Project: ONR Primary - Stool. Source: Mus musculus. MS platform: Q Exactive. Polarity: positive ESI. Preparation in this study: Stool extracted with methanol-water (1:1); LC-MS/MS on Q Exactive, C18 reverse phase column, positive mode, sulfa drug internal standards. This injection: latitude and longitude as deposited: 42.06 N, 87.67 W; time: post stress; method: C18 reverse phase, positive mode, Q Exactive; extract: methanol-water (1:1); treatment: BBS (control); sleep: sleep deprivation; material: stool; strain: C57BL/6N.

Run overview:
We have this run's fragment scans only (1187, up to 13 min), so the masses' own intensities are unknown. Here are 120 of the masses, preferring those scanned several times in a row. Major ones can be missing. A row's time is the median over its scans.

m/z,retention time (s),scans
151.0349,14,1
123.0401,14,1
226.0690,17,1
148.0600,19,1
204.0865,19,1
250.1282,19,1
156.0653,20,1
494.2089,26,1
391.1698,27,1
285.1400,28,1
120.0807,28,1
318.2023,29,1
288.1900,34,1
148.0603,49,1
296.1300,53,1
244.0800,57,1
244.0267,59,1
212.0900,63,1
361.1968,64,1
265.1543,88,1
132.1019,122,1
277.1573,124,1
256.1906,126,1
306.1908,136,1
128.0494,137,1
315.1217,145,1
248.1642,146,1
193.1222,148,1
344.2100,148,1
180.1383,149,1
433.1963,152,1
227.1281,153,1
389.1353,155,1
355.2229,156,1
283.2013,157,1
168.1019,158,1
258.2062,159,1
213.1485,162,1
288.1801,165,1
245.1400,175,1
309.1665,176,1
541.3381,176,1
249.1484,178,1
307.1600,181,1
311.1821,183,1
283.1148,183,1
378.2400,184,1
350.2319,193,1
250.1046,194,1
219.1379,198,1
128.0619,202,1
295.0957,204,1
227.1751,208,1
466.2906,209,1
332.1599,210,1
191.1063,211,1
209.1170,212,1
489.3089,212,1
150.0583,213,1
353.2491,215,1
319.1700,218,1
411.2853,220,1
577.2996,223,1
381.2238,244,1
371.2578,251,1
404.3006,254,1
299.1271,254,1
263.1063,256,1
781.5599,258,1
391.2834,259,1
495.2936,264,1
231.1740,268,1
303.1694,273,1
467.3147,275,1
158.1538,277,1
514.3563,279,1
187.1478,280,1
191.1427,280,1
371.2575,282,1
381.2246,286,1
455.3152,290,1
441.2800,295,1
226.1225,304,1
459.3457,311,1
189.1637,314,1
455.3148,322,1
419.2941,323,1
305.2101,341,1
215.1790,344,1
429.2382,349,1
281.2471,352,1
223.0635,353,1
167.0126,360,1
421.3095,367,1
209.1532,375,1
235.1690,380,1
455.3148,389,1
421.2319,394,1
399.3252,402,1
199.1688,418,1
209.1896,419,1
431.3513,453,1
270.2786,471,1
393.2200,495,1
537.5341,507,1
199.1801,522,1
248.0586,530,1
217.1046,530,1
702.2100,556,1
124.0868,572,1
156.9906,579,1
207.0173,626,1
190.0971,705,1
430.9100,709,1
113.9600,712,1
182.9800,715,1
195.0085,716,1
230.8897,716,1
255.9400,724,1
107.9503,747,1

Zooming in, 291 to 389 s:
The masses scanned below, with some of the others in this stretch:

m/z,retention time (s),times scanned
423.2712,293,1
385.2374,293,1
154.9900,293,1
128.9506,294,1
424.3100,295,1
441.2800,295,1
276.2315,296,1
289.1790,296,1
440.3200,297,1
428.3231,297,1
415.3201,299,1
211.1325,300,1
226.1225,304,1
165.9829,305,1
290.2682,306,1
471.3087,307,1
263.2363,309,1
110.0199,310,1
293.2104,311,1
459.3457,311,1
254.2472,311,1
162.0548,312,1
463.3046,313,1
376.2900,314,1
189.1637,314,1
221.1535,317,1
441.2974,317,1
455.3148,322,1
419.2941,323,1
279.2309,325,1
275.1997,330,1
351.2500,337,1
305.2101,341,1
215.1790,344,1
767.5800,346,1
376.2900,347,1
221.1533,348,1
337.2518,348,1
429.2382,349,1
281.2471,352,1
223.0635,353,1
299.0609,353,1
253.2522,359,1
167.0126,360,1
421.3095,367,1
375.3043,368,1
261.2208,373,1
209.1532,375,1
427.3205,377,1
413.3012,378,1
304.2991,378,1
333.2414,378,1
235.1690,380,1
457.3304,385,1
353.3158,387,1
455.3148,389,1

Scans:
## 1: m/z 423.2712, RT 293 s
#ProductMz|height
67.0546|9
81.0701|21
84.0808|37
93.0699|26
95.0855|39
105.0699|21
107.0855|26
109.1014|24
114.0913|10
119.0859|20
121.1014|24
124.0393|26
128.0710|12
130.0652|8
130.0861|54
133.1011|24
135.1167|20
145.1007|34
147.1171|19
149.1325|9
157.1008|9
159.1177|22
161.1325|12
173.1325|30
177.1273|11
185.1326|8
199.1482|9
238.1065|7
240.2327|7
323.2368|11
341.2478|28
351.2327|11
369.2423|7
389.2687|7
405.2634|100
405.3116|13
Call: By mass alone: 173.1325 C13H17+, 161.1325 C12H17+, 157.1008 C12H13+, 149.1325 C11H17+, 147.1171 C11H15+, 145.1007 C11H13+, 135.1167 C10H15+, 133.1011 C10H13+, 130.0861 C6H12NO2+, 130.0652 C9H8N+, 128.0710 C6H10NO2+, 124.0393 C6H6NO2+, 121.1014 C9H13+, 119.0859 C9H11+, 114.0913 C6H12NO+, 109.1014 C8H13+, 107.0855 C8H11+, 105.0699 C8H9+, 95.0855 C7H11+, 93.0699 C7H9+, 84.0808 C5H10N+, 81.0701 C6H9+, 67.0546 C5H7+.

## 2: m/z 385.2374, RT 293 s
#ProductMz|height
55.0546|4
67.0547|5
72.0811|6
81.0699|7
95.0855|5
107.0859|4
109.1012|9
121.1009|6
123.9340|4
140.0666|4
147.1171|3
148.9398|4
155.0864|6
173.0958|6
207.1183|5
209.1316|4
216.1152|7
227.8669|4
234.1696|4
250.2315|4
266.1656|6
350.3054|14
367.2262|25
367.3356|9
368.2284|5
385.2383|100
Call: Ion formula probably C24H33O4+. (p = 0.80).
Peak assignments:
  55.0546 C4H7+
  67.0547 C5H7+
  81.0699 C6H9+
  95.0855 C7H11+
  107.0859 C8H11+
  109.1012 C8H13+
  121.1009 C9H13+
  147.1171 C11H15+
  173.0958 C12H13O+
  209.1316 C16H17+
  216.1152 C14H16O2+•
  266.1656 C19H22O+•
  367.2262 C24H31O3+
  385.2383 C24H33O4+ (precursor)

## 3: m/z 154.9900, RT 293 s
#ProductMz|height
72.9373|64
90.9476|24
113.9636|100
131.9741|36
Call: Likely inorganic or metal-containing ion. (p = 0.80)

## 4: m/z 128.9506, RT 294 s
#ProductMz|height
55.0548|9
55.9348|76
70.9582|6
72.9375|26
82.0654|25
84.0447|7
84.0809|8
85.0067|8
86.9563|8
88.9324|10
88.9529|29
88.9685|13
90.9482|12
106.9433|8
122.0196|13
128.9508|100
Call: Likely inorganic or metal-containing ion. (p = 0.80)

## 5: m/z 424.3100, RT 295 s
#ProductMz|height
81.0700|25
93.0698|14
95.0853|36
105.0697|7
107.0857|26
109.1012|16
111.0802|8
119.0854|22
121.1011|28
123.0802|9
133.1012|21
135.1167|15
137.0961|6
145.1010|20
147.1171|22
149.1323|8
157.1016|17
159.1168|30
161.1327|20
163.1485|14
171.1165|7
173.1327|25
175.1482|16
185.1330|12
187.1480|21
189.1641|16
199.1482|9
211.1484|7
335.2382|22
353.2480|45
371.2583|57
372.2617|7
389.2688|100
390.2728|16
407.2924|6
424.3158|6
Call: By mass alone: 173.1327 C13H17+, 171.1165 C13H15+, 163.1485 C12H19+, 161.1327 C12H17+, 159.1168 C12H15+, 157.1016 C12H13+, 149.1323 C11H17+, 147.1171 C11H15+, 145.1010 C11H13+, 137.0961 C9H13O+, 135.1167 C10H15+, 133.1012 C10H13+, 123.0802 C8H11O+, 121.1011 C9H13+, 119.0854 C9H11+, 111.0802 C7H11O+, 109.1012 C8H13+, 107.0857 C8H11+, 105.0697 C8H9+, 95.0853 C7H11+, 93.0698 C7H9+, 81.0700 C6H9+.

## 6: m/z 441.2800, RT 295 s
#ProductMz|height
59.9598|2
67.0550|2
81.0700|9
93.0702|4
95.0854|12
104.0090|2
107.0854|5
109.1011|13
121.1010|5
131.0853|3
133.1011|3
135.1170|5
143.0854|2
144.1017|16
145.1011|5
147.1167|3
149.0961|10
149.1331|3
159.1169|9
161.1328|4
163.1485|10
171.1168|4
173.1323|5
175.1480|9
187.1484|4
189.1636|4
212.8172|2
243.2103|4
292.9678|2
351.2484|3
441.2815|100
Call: A weak lead: LPC 12:0, C20H42NO7P, [M+H]+. What was isolated is the M+1 isotope of that ion. (p = 0.57)

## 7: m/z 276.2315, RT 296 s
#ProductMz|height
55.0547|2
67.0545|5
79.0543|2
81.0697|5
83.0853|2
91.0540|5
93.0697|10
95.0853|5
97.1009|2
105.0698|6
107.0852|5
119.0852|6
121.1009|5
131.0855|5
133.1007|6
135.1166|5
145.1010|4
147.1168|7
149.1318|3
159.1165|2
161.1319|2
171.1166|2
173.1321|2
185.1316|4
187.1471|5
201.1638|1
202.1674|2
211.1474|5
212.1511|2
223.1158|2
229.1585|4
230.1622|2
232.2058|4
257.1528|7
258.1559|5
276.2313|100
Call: By mass alone: 173.1321 C13H17+, 161.1319 C12H17+, 159.1165 C12H15+, 149.1318 C11H17+, 147.1168 C11H15+, 145.1010 C11H13+, 135.1166 C10H15+, 133.1007 C10H13+, 131.0855 C10H11+, 121.1009 C9H13+, 119.0852 C9H11+, 107.0852 C8H11+, 105.0698 C8H9+, 97.1009 C7H13+, 95.0853 C7H11+, 93.0697 C7H9+, 91.0540 C7H7+, 83.0853 C6H11+, 81.0697 C6H9+, 79.0543 C6H7+, 67.0545 C5H7+, 55.0547 C4H7+.

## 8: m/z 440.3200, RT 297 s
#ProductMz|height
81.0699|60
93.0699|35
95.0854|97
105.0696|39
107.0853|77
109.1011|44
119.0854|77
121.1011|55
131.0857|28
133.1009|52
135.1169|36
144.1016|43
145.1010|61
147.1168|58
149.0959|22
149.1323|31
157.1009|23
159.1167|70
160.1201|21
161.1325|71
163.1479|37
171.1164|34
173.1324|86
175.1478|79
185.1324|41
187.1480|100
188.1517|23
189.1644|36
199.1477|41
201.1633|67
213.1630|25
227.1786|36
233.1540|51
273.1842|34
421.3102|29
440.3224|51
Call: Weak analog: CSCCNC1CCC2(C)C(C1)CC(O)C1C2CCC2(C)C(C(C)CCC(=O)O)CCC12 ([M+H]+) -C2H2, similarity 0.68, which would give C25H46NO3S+. Tentative formulas, best first: C25H46NO3S+ 0.19; C21H46NO8+ 0.18. By mass alone: 173.1324 C13H17+, 171.1164 C13H15+, 163.1479 C12H19+, 161.1325 C12H17+, 159.1167 C12H15+, 157.1009 C12H13+, 149.1323 C11H17+, 149.0959 C10H13O+, 147.1168 C11H15+, 145.1010 C11H13+, 144.1016 C7H14NO2+, 135.1169 C10H15+, 133.1009 C10H13+, 131.0857 C10H11+, 121.1011 C9H13+, 119.0854 C9H11+, 109.1011 C8H13+, 107.0853 C8H11+, 105.0696 C8H9+, 95.0854 C7H11+, 93.0699 C7H9+, 81.0699 C6H9+.

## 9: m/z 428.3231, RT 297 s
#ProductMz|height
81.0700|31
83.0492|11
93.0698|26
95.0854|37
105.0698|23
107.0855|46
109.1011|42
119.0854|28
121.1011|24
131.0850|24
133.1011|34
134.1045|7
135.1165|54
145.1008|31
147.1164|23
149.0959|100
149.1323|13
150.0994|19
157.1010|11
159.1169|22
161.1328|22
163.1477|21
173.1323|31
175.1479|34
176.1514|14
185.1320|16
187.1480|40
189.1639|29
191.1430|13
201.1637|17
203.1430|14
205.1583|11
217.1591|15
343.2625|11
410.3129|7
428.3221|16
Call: Ion formula probably C28H43O3+. What was isolated is the M+1 isotope of that ion. (p = 0.65)

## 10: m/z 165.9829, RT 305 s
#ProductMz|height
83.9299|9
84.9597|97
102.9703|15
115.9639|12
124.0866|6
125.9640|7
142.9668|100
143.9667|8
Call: Likely inorganic or metal-containing ion. (p = 0.80)

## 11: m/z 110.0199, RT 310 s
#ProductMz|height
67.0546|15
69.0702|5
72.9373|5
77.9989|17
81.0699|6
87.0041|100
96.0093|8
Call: Not annotated.

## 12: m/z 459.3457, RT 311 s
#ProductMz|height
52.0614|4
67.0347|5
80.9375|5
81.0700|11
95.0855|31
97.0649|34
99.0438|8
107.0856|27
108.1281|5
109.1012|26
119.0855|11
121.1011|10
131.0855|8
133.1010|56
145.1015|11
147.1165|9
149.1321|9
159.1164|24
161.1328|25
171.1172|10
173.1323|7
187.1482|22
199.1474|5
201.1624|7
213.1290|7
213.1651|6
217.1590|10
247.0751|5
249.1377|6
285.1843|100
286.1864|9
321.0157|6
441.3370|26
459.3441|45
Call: The ion is C29H47O4+. (p = 0.93). Class: Prenol lipids. This scan alone may not settle the call.
Peak assignments:
  81.0700 C6H9+
  95.0855 C7H11+
  97.0649 C6H9O+
  99.0438 C5H7O2+
  107.0856 C8H11+
  109.1012 C8H13+
  119.0855 C9H11+
  121.1011 C9H13+
  131.0855 C10H11+
  133.1010 C10H13+
  145.1015 C11H13+
  147.1165 C11H15+
  149.1321 C11H17+
  159.1164 C12H15+
  161.1328 C12H17+
  171.1172 C13H15+
  173.1323 C13H17+
  187.1482 C14H19+
  199.1474 C15H19+
  217.1590 C15H21O+
  285.1843 C19H25O2+
  441.3370 C29H45O3+
  459.3441 C29H47O4+ (precursor)

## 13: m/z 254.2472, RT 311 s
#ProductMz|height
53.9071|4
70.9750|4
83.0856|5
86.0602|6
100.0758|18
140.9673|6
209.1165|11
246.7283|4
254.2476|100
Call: Ion formula probably C16H32NO+. (p = 0.84).
Peak assignments:
  83.0856 C6H11+
  86.0602 C4H8NO+
  100.0758 C5H10NO+
  254.2476 C16H32NO+ (precursor)

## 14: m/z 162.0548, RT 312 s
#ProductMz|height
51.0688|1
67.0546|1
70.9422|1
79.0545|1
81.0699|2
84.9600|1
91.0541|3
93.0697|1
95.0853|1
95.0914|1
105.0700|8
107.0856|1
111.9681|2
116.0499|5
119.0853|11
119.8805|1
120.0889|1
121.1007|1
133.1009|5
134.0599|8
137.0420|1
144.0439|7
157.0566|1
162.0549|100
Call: C9H8NO2+; most likely C9H7NO2 as [M+H]+. No structure assigned.

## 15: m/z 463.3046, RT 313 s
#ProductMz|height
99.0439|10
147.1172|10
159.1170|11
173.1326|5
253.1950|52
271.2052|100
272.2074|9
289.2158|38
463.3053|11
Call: C27H43O6+; most likely C27H42O6 as [M+H]+. No structure assigned. (p = 0.85).
Peak assignments:
  99.0439 C5H7O2+
  147.1172 C11H15+
  159.1170 C12H15+
  173.1326 C13H17+
  253.1950 C19H25+
  271.2052 C19H27O+
  289.2158 C19H29O2+
  463.3053 C27H43O6+ (precursor)

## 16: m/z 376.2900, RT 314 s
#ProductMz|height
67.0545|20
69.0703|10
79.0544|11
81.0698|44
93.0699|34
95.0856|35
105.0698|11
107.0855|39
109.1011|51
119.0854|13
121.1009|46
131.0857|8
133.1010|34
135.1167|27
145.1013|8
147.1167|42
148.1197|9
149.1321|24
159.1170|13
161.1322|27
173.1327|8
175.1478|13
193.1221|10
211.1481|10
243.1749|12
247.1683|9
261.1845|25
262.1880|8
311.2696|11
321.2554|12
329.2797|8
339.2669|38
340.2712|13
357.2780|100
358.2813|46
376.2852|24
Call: By mass alone: 173.1327 C13H17+, 161.1322 C12H17+, 159.1170 C12H15+, 149.1321 C11H17+, 147.1167 C11H15+, 145.1013 C11H13+, 135.1167 C10H15+, 133.1010 C10H13+, 131.0857 C10H11+, 121.1009 C9H13+, 119.0854 C9H11+, 109.1011 C8H13+, 107.0855 C8H11+, 105.0698 C8H9+, 95.0856 C7H11+, 93.0699 C7H9+, 81.0698 C6H9+, 79.0544 C6H7+, 69.0703 C5H9+, 67.0545 C5H7+.

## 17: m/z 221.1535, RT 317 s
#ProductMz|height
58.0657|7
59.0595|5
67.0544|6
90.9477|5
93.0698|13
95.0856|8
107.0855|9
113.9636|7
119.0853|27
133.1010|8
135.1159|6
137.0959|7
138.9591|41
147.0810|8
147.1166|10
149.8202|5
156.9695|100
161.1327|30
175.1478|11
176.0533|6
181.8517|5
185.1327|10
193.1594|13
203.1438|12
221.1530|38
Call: C14H21O2+; most likely C14H20O2 as [M+H]+. No structure assigned.

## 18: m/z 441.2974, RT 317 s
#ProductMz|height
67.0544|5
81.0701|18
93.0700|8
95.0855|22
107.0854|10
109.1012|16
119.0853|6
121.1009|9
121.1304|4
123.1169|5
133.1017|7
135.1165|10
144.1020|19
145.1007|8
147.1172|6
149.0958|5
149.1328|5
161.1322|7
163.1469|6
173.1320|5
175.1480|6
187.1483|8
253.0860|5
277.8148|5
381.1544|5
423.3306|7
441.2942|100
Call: By mass alone: 173.1320 C13H17+, 161.1322 C12H17+, 149.1328 C11H17+, 149.0958 C10H13O+, 147.1172 C11H15+, 145.1007 C11H13+, 144.1020 C7H14NO2+, 135.1165 C10H15+, 133.1017 C10H13+, 123.1169 C9H15+, 121.1009 C9H13+, 119.0853 C9H11+, 109.1012 C8H13+, 107.0854 C8H11+, 95.0855 C7H11+, 93.0700 C7H9+, 81.0701 C6H9+, 67.0544 C5H7+.

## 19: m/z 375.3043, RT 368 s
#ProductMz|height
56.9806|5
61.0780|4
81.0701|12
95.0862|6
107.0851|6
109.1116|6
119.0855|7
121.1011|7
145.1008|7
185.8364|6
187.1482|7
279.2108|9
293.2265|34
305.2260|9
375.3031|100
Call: Ion formula probably C28H39+. (p = 0.55).
Peak assignments:
  81.0701 C6H9+
  95.0862 C7H11+
  107.0851 C8H11+
  119.0855 C9H11+
  121.1011 C9H13+
  145.1008 C11H13+
  187.1482 C14H19+
  279.2108 C21H27+
  293.2265 C22H29+
  305.2260 C23H29+
  375.3031 C28H39+ (precursor)

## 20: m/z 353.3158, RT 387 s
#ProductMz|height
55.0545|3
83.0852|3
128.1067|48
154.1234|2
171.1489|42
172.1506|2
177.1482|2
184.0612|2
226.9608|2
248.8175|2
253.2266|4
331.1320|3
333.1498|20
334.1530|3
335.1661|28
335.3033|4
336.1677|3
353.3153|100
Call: The ion is C21H41N2O2+. (p = 0.98).
Peak assignments:
  55.0545 C4H7+
  83.0852 C6H11+
  128.1067 C7H14NO+
  154.1234 C9H16NO+
  171.1489 C9H19N2O+
  253.2266 C15H29N2O+
  353.3153 C21H41N2O2+ (precursor)

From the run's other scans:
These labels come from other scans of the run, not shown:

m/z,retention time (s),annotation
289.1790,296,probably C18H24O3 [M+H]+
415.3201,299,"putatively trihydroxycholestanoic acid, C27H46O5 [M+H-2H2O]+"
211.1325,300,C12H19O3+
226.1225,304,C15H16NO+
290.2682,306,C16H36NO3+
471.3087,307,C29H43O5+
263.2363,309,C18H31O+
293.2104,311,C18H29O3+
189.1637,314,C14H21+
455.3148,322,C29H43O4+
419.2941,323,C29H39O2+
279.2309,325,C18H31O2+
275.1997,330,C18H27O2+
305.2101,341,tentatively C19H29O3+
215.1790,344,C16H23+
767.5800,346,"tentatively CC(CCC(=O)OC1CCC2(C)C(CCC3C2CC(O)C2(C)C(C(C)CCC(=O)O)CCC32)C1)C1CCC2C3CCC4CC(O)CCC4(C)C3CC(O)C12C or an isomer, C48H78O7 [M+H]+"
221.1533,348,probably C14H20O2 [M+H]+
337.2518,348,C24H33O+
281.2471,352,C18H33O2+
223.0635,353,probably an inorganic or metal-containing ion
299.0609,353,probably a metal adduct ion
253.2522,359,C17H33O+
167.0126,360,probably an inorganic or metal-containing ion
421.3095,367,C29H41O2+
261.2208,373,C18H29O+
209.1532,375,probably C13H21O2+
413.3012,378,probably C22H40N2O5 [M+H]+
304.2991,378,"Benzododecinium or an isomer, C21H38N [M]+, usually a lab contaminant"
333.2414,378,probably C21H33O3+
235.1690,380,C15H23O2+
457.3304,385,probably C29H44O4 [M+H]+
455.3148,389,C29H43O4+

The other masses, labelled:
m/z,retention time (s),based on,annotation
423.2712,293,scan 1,no label
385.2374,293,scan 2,tentatively C24H33O4+
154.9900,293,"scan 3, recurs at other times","probably an inorganic or metal-containing ion (perhaps background, or a peak's tail)"
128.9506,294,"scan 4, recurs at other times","probably an inorganic or metal-containing ion (perhaps background, or a peak's tail)"
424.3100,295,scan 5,no label
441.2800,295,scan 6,perhaps an isotope peak of C20H43NO7P+
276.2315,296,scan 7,no label
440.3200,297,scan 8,no label
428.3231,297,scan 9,perhaps an isotope peak of C28H43O3+
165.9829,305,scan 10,probably an inorganic or metal-containing ion
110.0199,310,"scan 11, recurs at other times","no label (perhaps background, or a peak's tail)"
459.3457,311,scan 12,probably C29H47O4+
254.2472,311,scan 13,tentatively C16H32NO+
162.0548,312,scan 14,probably C9H7NO2 [M+H]+
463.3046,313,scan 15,probably C27H42O6 [M+H]+
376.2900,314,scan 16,no label
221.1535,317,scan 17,probably C14H20O2 [M+H]+
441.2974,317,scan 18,no label
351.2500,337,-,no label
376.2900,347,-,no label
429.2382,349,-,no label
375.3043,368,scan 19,tentatively C28H39+
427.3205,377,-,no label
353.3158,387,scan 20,C21H41N2O2+